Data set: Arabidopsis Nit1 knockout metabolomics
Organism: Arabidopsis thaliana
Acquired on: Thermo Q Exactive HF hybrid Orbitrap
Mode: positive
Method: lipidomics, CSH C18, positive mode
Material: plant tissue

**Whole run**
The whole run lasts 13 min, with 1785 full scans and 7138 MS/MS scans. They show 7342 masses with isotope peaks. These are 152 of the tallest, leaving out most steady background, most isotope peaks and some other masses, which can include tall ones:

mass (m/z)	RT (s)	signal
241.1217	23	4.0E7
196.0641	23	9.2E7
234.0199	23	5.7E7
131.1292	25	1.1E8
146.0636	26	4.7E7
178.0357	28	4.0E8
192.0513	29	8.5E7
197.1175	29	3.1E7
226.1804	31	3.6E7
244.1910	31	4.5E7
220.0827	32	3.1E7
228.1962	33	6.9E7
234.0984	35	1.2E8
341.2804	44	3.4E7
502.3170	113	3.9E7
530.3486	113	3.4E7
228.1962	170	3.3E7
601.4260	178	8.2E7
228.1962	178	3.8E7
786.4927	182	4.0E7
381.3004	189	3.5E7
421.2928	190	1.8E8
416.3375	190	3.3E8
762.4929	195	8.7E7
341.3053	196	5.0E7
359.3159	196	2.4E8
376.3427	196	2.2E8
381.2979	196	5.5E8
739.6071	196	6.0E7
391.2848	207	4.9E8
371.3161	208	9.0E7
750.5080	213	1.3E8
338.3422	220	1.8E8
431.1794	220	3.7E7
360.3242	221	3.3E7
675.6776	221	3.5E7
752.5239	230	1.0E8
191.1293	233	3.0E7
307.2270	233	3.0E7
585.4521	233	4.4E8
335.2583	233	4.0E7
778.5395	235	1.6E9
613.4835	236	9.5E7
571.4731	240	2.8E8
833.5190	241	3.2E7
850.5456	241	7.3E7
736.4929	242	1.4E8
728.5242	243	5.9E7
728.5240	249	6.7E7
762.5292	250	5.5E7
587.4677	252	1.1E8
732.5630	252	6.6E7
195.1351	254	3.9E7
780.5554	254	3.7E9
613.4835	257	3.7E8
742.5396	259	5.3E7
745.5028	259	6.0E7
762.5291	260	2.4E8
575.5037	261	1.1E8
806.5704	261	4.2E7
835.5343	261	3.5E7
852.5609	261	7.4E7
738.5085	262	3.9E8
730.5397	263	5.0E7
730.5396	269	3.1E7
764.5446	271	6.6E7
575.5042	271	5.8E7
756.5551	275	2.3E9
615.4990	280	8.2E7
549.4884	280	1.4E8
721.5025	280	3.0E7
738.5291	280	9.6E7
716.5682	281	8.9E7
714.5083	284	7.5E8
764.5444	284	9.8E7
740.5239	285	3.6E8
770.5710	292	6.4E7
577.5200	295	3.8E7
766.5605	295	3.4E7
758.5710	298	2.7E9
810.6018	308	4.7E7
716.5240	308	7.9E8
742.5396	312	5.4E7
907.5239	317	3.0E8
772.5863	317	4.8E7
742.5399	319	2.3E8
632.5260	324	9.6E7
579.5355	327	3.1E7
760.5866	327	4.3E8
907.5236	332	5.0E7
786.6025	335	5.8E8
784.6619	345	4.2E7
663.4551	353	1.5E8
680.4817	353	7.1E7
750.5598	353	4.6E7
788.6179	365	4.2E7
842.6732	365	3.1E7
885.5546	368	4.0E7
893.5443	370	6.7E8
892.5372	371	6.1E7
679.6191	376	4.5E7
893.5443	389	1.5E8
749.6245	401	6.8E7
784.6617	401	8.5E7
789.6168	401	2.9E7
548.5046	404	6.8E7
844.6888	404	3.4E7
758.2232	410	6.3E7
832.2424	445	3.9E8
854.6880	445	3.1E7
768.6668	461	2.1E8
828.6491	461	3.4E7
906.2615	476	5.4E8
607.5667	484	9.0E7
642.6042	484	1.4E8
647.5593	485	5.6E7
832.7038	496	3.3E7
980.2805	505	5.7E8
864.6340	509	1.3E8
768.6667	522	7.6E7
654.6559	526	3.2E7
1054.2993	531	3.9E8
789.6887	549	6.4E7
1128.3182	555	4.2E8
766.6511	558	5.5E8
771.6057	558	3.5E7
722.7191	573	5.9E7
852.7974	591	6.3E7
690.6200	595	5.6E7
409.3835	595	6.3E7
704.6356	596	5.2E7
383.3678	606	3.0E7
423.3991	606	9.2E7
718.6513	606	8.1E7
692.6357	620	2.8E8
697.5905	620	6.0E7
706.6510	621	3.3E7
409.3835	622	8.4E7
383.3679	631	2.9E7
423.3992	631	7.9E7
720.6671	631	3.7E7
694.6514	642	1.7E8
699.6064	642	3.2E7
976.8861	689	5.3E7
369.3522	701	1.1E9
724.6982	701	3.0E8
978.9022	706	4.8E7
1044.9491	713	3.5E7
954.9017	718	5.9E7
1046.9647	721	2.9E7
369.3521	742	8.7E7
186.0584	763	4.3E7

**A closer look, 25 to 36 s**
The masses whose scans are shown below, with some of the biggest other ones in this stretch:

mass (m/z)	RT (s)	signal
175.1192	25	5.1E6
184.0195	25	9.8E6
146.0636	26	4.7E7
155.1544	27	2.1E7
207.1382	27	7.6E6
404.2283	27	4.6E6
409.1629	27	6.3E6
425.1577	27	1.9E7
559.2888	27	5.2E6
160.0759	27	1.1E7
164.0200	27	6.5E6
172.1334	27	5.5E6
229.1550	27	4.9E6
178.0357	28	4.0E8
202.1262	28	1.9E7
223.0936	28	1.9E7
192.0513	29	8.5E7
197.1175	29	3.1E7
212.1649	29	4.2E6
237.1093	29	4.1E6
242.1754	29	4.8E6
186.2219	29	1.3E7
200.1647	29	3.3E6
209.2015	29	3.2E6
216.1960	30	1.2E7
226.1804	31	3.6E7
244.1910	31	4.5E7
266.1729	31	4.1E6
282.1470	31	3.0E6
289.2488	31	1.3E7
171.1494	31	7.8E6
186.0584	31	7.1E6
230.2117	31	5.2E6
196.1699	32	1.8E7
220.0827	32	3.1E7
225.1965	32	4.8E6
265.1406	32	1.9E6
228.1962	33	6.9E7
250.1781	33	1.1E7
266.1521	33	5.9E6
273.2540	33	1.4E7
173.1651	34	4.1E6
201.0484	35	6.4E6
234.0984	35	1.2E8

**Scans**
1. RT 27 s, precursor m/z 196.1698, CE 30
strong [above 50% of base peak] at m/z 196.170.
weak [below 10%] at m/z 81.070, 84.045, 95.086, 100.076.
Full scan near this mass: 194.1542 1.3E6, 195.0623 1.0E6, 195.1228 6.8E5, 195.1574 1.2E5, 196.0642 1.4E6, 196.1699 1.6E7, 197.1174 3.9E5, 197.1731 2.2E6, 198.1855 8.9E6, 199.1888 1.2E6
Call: The ion is C12H22NO+.
Assigned peaks: 81.070 = C6H9+ (loss of C6H13NO); 84.045 = C4H6NO+ (loss of C8H16); 95.086 = C7H11+ (loss of C5H11NO); 100.076 = C5H10NO+ (loss of C7H12); 196.170 = precursor

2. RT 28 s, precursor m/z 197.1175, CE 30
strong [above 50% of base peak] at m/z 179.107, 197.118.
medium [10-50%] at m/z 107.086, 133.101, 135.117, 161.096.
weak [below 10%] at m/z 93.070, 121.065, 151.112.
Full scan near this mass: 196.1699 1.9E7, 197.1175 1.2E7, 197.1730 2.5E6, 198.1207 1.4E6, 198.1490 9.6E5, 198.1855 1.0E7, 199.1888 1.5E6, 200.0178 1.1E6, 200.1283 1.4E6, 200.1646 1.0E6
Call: C11H16O3, seen as [M+H]+. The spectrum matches Loliolide, CC1(C)CC(O)CC2(C)OC(=O)C=C12 (MSI level 2). Compound class: Organoheterocyclic compounds / Benzofurans.
Assigned peaks: 93.070 = C7H9+ (loss of C4H8O3); 107.086 = C8H11+ (loss of C3H6O3); 121.065 = C8H9O+ (loss of C3H8O2); 133.101 = C10H13+ (loss of CH2O2 + H2O); 135.117 = C10H15+ (loss of CH2O3); 151.112 = C10H15O+ (loss of CH2O2); 161.096 = C11H13O+ (loss of 2 H2O); 179.107 = C11H15O2+ (loss of H2O); 197.118 = precursor

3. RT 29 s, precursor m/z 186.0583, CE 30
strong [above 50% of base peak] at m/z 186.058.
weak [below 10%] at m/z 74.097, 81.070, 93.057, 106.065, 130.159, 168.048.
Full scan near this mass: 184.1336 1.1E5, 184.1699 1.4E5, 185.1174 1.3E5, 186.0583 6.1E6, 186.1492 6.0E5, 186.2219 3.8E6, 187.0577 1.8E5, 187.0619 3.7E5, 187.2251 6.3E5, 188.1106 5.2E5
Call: Ion formula probably C8H12NO2S+. The call may need more than this one scan.
Assigned peaks: 81.070 = C6H9+ (loss of C2H3NO2S); 93.057 = C6H7N+•; 106.065 = C7H8N+ (loss of CH4O2S); 168.048 = C8H10NOS+ (loss of H2O); 186.058 = precursor

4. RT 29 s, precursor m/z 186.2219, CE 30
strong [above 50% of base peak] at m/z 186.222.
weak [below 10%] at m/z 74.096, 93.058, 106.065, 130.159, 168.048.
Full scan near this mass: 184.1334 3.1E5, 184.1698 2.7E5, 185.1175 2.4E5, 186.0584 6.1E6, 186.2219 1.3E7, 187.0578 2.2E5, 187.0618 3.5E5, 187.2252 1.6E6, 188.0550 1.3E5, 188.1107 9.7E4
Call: The ion is C12H28N+.
Assigned peaks: 74.096 = C4H12N+ (loss of C8H16); 130.159 = C8H20N+ (loss of C4H8); 186.222 = precursor

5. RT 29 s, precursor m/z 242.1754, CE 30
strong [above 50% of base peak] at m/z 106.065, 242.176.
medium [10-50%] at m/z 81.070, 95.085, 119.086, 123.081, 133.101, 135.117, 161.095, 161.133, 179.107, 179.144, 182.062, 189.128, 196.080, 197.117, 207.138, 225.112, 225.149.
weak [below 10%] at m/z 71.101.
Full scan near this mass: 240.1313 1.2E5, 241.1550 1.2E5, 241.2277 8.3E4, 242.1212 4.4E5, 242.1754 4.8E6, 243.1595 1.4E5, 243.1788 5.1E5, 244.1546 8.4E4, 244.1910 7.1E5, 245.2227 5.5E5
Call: The ion is C13H24NO3+.
Assigned peaks: 81.070 = C6H9+ (loss of C7H15NO3); 95.085 = C7H11+ (loss of C6H13NO3); 106.065 = C7H8N+; 119.086 = C9H11+; 123.081 = C8H11O+ (loss of C5H13NO2); 133.101 = C10H13+; 135.117 = C10H15+ (loss of C3H9NO3); 161.133 = C12H17+; 179.107 = C11H15O2+; 179.144 = C12H19O+ (loss of CH5NO2); 189.128 = C13H17O+ (loss of 2 H2O + NH3); 197.117 = C11H17O3+ (loss of C2H7N); 207.138 = C13H19O2+ (loss of H2O + NH3); 225.149 = C13H21O3+ (loss of NH3); 242.176 = precursor

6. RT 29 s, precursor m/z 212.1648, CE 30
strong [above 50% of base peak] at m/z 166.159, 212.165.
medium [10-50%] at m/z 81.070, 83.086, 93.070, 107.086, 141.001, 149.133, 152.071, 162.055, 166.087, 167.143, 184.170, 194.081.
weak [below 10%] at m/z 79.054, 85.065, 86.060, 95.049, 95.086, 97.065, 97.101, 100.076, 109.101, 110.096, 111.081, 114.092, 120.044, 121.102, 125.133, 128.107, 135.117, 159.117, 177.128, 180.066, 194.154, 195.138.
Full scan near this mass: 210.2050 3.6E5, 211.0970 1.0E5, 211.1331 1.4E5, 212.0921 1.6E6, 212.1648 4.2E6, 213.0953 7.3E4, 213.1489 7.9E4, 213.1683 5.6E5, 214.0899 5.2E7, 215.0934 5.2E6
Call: The ion is C12H22NO2+.
Assigned peaks: 79.054 = C6H7+ (loss of C6H15NO2); 81.070 = C6H9+ (loss of C6H13NO2); 83.086 = C6H11+ (loss of C6H11NO2); 86.060 = C4H8NO+ (loss of C8H14O); 93.070 = C7H9+ (loss of C5H13NO2); 95.049 = C6H7O+ (loss of C6H15NO); 95.086 = C7H11+ (loss of C5H11NO2); 97.065 = C6H9O+ (loss of C6H13NO); 97.101 = C7H13+ (loss of C5H9NO2); 100.076 = C5H10NO+ (loss of C7H12O); 107.086 = C8H11+ (loss of C4H11NO2); 109.101 = C8H13+ (loss of C4H9NO2); 111.081 = C7H11O+ (loss of C5H11NO); 114.092 = C6H12NO+ (loss of C6H10O); 135.117 = C10H15+ (loss of C2H7NO2); 149.133 = C11H17+ (loss of CH5NO2); 159.117 = C12H15+ (loss of 2 H2O + NH3); 166.159 = C11H20N+ (loss of CH2O2); 167.143 = C11H19O+ (loss of CH3NO); 177.128 = C12H17O+ (loss of H2O + NH3); 184.170 = C11H22NO+ (loss of CO); 194.154 = C12H20NO+ (loss of H2O); 195.138 = C12H19O2+ (loss of NH3); 212.165 = precursor

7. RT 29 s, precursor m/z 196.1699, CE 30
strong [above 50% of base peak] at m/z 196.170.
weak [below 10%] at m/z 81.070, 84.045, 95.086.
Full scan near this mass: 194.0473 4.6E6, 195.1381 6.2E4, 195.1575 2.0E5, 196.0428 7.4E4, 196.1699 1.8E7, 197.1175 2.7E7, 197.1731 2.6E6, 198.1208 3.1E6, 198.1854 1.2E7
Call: The ion is C12H22NO+.
Assigned peaks: 81.070 = C6H9+ (loss of C6H13NO); 84.045 = C4H6NO+ (loss of C8H16); 95.086 = C7H11+ (loss of C5H11NO); 196.170 = precursor

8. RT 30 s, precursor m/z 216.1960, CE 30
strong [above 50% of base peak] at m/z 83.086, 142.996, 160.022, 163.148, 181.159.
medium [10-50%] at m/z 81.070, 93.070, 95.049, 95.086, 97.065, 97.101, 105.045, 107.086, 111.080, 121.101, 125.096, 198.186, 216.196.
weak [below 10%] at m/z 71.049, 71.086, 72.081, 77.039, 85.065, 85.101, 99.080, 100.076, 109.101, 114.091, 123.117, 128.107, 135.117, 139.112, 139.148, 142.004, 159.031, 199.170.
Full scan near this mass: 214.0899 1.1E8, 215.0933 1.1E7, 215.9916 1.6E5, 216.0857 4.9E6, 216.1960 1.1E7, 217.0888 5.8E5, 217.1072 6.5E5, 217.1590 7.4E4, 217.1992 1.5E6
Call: Ion formula probably C12H26NO2+.
Assigned peaks: 71.049 = C4H7O+ (loss of C8H19NO); 71.086 = C5H11+ (loss of C7H15NO2); 72.081 = C4H10N+ (loss of C8H16O2); 77.039 = C6H5+; 81.070 = C6H9+; 83.086 = C6H11+ (loss of C6H15NO2); 85.065 = C5H9O+ (loss of C7H17NO); 85.101 = C6H13+ (loss of C6H13NO2); 93.070 = C7H9+; 95.049 = C6H7O+; 95.086 = C7H11+; 97.065 = C6H9O+; 97.101 = C7H13+ (loss of C5H13NO2); 99.080 = C6H11O+ (loss of C6H15NO); 100.076 = C5H10NO+ (loss of C7H16O); 107.086 = C8H11+; 109.101 = C8H13+; 111.080 = C7H11O+; 114.091 = C6H12NO+ (loss of C6H14O); 123.117 = C9H15+; 135.117 = C10H15+; 139.112 = C9H15O+; 139.148 = C10H19+ (loss of C2H7NO2); 163.148 = C12H19+ (loss of 2 H2O + NH3); 181.159 = C12H21O+ (loss of H2O + NH3); 198.186 = C12H24NO+ (loss of H2O); 199.170 = C12H23O2+ (loss of NH3); 216.196 = precursor

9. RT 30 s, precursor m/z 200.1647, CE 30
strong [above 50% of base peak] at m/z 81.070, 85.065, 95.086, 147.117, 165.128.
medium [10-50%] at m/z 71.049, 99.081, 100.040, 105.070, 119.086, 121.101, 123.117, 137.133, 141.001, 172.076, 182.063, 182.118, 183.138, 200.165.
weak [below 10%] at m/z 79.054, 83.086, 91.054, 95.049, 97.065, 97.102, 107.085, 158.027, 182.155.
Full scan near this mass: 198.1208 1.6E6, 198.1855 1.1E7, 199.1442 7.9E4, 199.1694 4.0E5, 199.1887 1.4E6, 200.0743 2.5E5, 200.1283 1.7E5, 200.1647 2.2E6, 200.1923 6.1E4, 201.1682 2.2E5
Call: The ion is C11H22NO2+.
Assigned peaks: 71.049 = C4H7O+ (loss of C7H15NO); 79.054 = C6H7+; 81.070 = C6H9+ (loss of C5H13NO2); 83.086 = C6H11+ (loss of C5H11NO2); 85.065 = C5H9O+ (loss of C6H13NO); 91.054 = C7H7+; 95.049 = C6H7O+; 95.086 = C7H11+ (loss of C4H11NO2); 97.065 = C6H9O+ (loss of C5H13NO); 97.102 = C7H13+ (loss of C4H9NO2); 99.081 = C6H11O+ (loss of C5H11NO); 100.040 = C4H6NO2+ (loss of C7H16); 105.070 = C8H9+; 107.085 = C8H11+; 119.086 = C9H11+; 123.117 = C9H15+ (loss of C2H7NO2); 137.133 = C10H17+ (loss of CH5NO2); 147.117 = C11H15+ (loss of 2 H2O + NH3); 165.128 = C11H17O+ (loss of H2O + NH3); 182.155 = C11H20NO+ (loss of H2O); 183.138 = C11H19O2+ (loss of NH3); 200.165 = precursor

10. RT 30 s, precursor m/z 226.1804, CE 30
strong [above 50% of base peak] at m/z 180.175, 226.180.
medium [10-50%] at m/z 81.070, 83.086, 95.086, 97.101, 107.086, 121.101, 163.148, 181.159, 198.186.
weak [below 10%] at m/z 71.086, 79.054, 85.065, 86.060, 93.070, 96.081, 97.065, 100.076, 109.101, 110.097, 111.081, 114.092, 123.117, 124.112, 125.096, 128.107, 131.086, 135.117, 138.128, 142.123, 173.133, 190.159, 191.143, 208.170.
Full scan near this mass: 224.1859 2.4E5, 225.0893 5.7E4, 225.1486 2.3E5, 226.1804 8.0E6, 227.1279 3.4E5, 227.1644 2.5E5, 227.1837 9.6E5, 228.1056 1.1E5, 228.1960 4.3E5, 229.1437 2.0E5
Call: Level 3: related to the [M+H-H2O]+ ion of Brassylic acid, O=C(O)CCCCCCCCCCCC(=O)O, with +HN -O (-0.9840 Da). That gives C13H24NO2+. Probably O replaced by NH (such as acid to amide); the site is not known. Treat the relationship as a lead only.
Assigned peaks: 79.054 = C6H7+ (loss of C7H17NO2); 81.070 = C6H9+ (loss of C7H15NO2); 83.086 = C6H11+ (loss of C7H13NO2); 85.065 = C5H9O+ (loss of C8H15NO); 93.070 = C7H9+ (loss of C6H15NO2); 95.086 = C7H11+ (loss of C6H13NO2); 96.081 = C6H10N+ (loss of C7H14O2); 97.065 = C6H9O+ (loss of C7H15NO); 97.101 = C7H13+ (loss of C6H11NO2); 100.076 = C5H10NO+ (loss of C8H14O); 107.086 = C8H11+ (loss of C5H13NO2); 109.101 = C8H13+ (loss of C5H11NO2); 110.097 = C7H12N+ (loss of C6H12O2); 111.081 = C7H11O+ (loss of C6H13NO); 114.092 = C6H12NO+ (loss of C7H12O); 123.117 = C9H15+ (loss of C4H9NO2); 124.112 = C8H14N+ (loss of C5H10O2); 125.096 = C8H13O+ (loss of C5H11NO); 128.107 = C7H14NO+ (loss of C6H10O); 131.086 = C10H11+; 135.117 = C10H15+ (loss of C3H9NO2); 138.128 = C9H16N+ (loss of C4H8O2); 163.148 = C12H19+ (loss of CH5NO2); 173.133 = C13H17+ (loss of 2 H2O + NH3); 180.175 = C12H22N+ (loss of CH2O2); 181.159 = C12H21O+ (loss of CH3NO); 190.159 = C13H20N+ (loss of 2 H2O); 191.143 = C13H19O+ (loss of H2O + NH3); 208.170 = C13H22NO+ (loss of H2O); 226.180 = precursor

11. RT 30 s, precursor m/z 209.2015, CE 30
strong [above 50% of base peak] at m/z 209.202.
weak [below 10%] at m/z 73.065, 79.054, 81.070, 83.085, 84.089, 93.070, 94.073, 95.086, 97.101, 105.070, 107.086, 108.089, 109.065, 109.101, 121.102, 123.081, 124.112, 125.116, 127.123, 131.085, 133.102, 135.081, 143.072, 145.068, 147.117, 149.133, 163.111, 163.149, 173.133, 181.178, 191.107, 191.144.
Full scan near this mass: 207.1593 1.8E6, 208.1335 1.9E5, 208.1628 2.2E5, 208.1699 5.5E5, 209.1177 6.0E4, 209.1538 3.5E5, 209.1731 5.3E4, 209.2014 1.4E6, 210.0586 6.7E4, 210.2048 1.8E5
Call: The ion is C13H25N2+.
Assigned peaks: 79.054 = C6H7+ (loss of C7H18N2); 81.070 = C6H9+ (loss of C7H16N2); 83.085 = C6H11+ (loss of C7H14N2); 93.070 = C7H9+ (loss of C6H16N2); 95.086 = C7H11+ (loss of C6H14N2); 97.101 = C7H13+ (loss of C6H12N2); 105.070 = C8H9+; 107.086 = C8H11+ (loss of C5H14N2); 109.101 = C8H13+ (loss of C5H12N2); 124.112 = C8H14N+ (loss of C5H11N); 127.123 = C7H15N2+ (loss of C6H10); 149.133 = C11H17+ (loss of C2H8N2); 163.149 = C12H19+ (loss of CH6N2); 209.202 = precursor

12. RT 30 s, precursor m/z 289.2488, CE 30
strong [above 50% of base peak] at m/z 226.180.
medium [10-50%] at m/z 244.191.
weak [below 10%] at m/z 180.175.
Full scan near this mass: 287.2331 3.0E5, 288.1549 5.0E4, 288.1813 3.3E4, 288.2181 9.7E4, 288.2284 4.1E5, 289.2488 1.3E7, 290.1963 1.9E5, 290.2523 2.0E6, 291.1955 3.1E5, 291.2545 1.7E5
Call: Ion formula probably C15H33N2O3+.
Assigned peaks: 180.175 = C12H22N+; 226.180 = C13H24NO2+; 244.191 = C13H26NO3+ (loss of C2H7N)

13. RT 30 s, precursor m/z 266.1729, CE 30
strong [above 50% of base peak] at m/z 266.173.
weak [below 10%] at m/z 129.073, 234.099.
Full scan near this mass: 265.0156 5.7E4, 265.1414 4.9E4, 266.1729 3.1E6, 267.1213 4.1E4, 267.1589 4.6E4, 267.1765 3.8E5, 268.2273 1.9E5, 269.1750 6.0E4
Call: The ion is C13H25NNaO3+. This ion alone may not settle the call.

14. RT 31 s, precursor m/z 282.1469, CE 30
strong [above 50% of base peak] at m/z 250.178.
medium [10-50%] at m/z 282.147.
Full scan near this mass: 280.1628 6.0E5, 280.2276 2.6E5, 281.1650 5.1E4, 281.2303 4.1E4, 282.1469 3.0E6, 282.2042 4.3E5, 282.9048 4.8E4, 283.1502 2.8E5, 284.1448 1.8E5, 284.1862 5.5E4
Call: Appears at about the same time as scan 13, and together they fit one molecule, C13H25NO3, as [M+Na]+ there and [M+K]+ here. So this ion is probably C13H25KNO3+.

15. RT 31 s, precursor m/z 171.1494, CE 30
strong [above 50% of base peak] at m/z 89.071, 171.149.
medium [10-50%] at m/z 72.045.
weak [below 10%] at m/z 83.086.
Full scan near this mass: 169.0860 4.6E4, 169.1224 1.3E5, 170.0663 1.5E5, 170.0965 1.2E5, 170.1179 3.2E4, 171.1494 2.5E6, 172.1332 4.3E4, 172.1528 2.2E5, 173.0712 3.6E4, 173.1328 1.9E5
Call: C9H19N2O+; most likely C9H18N2O as [M+H]+. No structure assigned.
Chance of each structure for C9H18N2O [M+H]+: 28% 3-Cyclohexyl-1,1-dimethylurea, CN(C)C(=O)NC1CCCCC1; 72% none of these
Assigned peaks: 72.045 = C3H6NO+ (loss of C6H13N); 83.086 = C6H11+ (loss of C3H8N2O); 89.071 = C3H9N2O+ (loss of C6H10); 171.149 = precursor

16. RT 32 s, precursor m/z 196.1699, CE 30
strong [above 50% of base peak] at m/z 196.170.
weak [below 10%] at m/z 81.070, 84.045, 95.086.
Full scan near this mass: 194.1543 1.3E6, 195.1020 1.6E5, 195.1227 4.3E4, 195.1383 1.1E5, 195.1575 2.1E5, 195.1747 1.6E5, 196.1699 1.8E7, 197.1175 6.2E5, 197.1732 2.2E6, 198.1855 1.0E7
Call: The ion is C12H22NO+.
Assigned peaks: 81.070 = C6H9+ (loss of C6H13NO); 84.045 = C4H6NO+ (loss of C8H16); 95.086 = C7H11+ (loss of C5H11NO); 196.170 = precursor

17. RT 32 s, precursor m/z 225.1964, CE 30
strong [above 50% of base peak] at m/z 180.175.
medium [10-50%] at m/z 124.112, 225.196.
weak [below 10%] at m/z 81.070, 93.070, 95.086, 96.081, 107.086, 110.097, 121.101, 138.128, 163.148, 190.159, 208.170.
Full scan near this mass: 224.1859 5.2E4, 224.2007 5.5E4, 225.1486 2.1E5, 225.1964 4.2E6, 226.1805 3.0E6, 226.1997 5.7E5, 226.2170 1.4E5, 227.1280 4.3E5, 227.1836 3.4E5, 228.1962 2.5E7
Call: C13H25N2O+; most likely C13H24N2O as [M+H]+. No structure assigned.
Assigned peaks: 81.070 = C6H9+ (loss of C7H16N2O); 95.086 = C7H11+ (loss of C6H14N2O); 96.081 = C6H10N+ (loss of C7H15NO); 107.086 = C8H11+ (loss of C5H14N2O); 110.097 = C7H12N+ (loss of C6H13NO); 124.112 = C8H14N+ (loss of C5H11NO); 138.128 = C9H16N+ (loss of C4H9NO); 163.148 = C12H19+ (loss of CH6N2O); 180.175 = C12H22N+ (loss of CH3NO); 190.159 = C13H20N+ (loss of H2O + NH3); 208.170 = C13H22NO+ (loss of NH3); 225.196 = precursor

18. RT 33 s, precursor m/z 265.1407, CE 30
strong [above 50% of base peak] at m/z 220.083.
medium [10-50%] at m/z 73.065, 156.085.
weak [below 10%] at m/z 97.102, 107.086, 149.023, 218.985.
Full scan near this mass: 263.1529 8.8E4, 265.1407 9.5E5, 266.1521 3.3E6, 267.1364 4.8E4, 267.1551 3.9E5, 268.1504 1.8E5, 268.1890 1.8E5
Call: Ion formula probably C11H25N2OS2+. This ion alone may not settle the call.
Assigned peaks: 73.065 = C4H9O+ (loss of C7H16N2S2); 97.102 = C7H13+ (loss of C4H12N2OS2); 156.085 = C8H14NS+; 220.083 = C9H18NOS2+ (loss of C2H7N)

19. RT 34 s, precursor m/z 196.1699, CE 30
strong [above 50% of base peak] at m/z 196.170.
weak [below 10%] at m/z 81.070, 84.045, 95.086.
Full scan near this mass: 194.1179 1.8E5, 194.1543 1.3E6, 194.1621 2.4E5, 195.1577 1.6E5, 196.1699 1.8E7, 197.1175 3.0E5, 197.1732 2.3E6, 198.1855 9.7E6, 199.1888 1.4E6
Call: The ion is C12H22NO+.
Assigned peaks: 81.070 = C6H9+ (loss of C6H13NO); 84.045 = C4H6NO+ (loss of C8H16); 95.086 = C7H11+ (loss of C5H11NO); 196.170 = precursor

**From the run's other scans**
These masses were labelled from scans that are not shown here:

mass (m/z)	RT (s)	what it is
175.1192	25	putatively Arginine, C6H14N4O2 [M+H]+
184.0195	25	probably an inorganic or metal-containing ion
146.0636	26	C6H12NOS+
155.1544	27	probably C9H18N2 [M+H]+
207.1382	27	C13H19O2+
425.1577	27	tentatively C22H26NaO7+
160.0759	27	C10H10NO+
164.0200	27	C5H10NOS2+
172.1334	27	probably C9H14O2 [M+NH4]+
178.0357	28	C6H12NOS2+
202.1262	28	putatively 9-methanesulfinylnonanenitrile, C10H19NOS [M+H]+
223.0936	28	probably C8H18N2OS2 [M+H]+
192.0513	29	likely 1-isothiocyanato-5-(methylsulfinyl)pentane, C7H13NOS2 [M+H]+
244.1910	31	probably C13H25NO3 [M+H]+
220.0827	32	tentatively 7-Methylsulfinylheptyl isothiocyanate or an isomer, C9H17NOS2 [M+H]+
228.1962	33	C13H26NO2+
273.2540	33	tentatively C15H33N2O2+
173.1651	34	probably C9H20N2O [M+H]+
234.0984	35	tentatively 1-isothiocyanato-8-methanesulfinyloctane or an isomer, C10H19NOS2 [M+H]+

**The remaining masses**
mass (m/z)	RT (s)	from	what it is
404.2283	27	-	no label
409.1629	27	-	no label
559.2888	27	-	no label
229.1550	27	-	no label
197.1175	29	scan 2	putatively Loliolide, C11H16O3 [M+H]+
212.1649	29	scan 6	C12H22NO2+
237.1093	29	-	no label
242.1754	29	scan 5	C13H24NO3+
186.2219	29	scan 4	C12H28N+
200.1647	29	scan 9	C11H22NO2+
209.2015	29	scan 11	C13H25N2+
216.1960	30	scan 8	tentatively C12H26NO2+
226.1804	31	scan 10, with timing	probably [M+H-H2O]+ of the molecule that gives 244.1910 (C13H25NO3)
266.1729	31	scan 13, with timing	probably [M+Na]+ of the molecule that gives 244.1910 (C13H25NO3)
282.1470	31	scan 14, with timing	probably [M+K]+ of the molecule that gives 244.1910 (C13H25NO3)
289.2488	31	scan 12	tentatively C15H33N2O3+
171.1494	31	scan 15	probably C9H18N2O [M+H]+
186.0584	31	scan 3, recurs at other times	tentatively C8H12NO2S+ (perhaps background, or a peak's tail)
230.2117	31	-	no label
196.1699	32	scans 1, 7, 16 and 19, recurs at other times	C12H22NO+ (perhaps background, or a peak's tail)
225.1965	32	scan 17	probably C13H24N2O [M+H]+
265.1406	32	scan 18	tentatively C11H25N2OS2+
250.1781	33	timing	probably [M+Na]+ of the molecule that gives 228.1962 (C13H25NO2)
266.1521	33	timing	probably [M+K]+ of the molecule that gives 228.1962 (C13H25NO2)
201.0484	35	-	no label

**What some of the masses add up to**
- At 31 s, 4 masses probably come from one molecule, C13H25NO3: 244.1910 [M+H]+, 266.1729 [M+Na]+, 282.1470 [M+K]+ and 226.1804 [M+H-H2O]+.
- At 33 s, 3 masses probably come from one molecule, C13H25NO2: 228.1962 [M+H]+, 250.1781 [M+Na]+ and 266.1521 [M+K]+.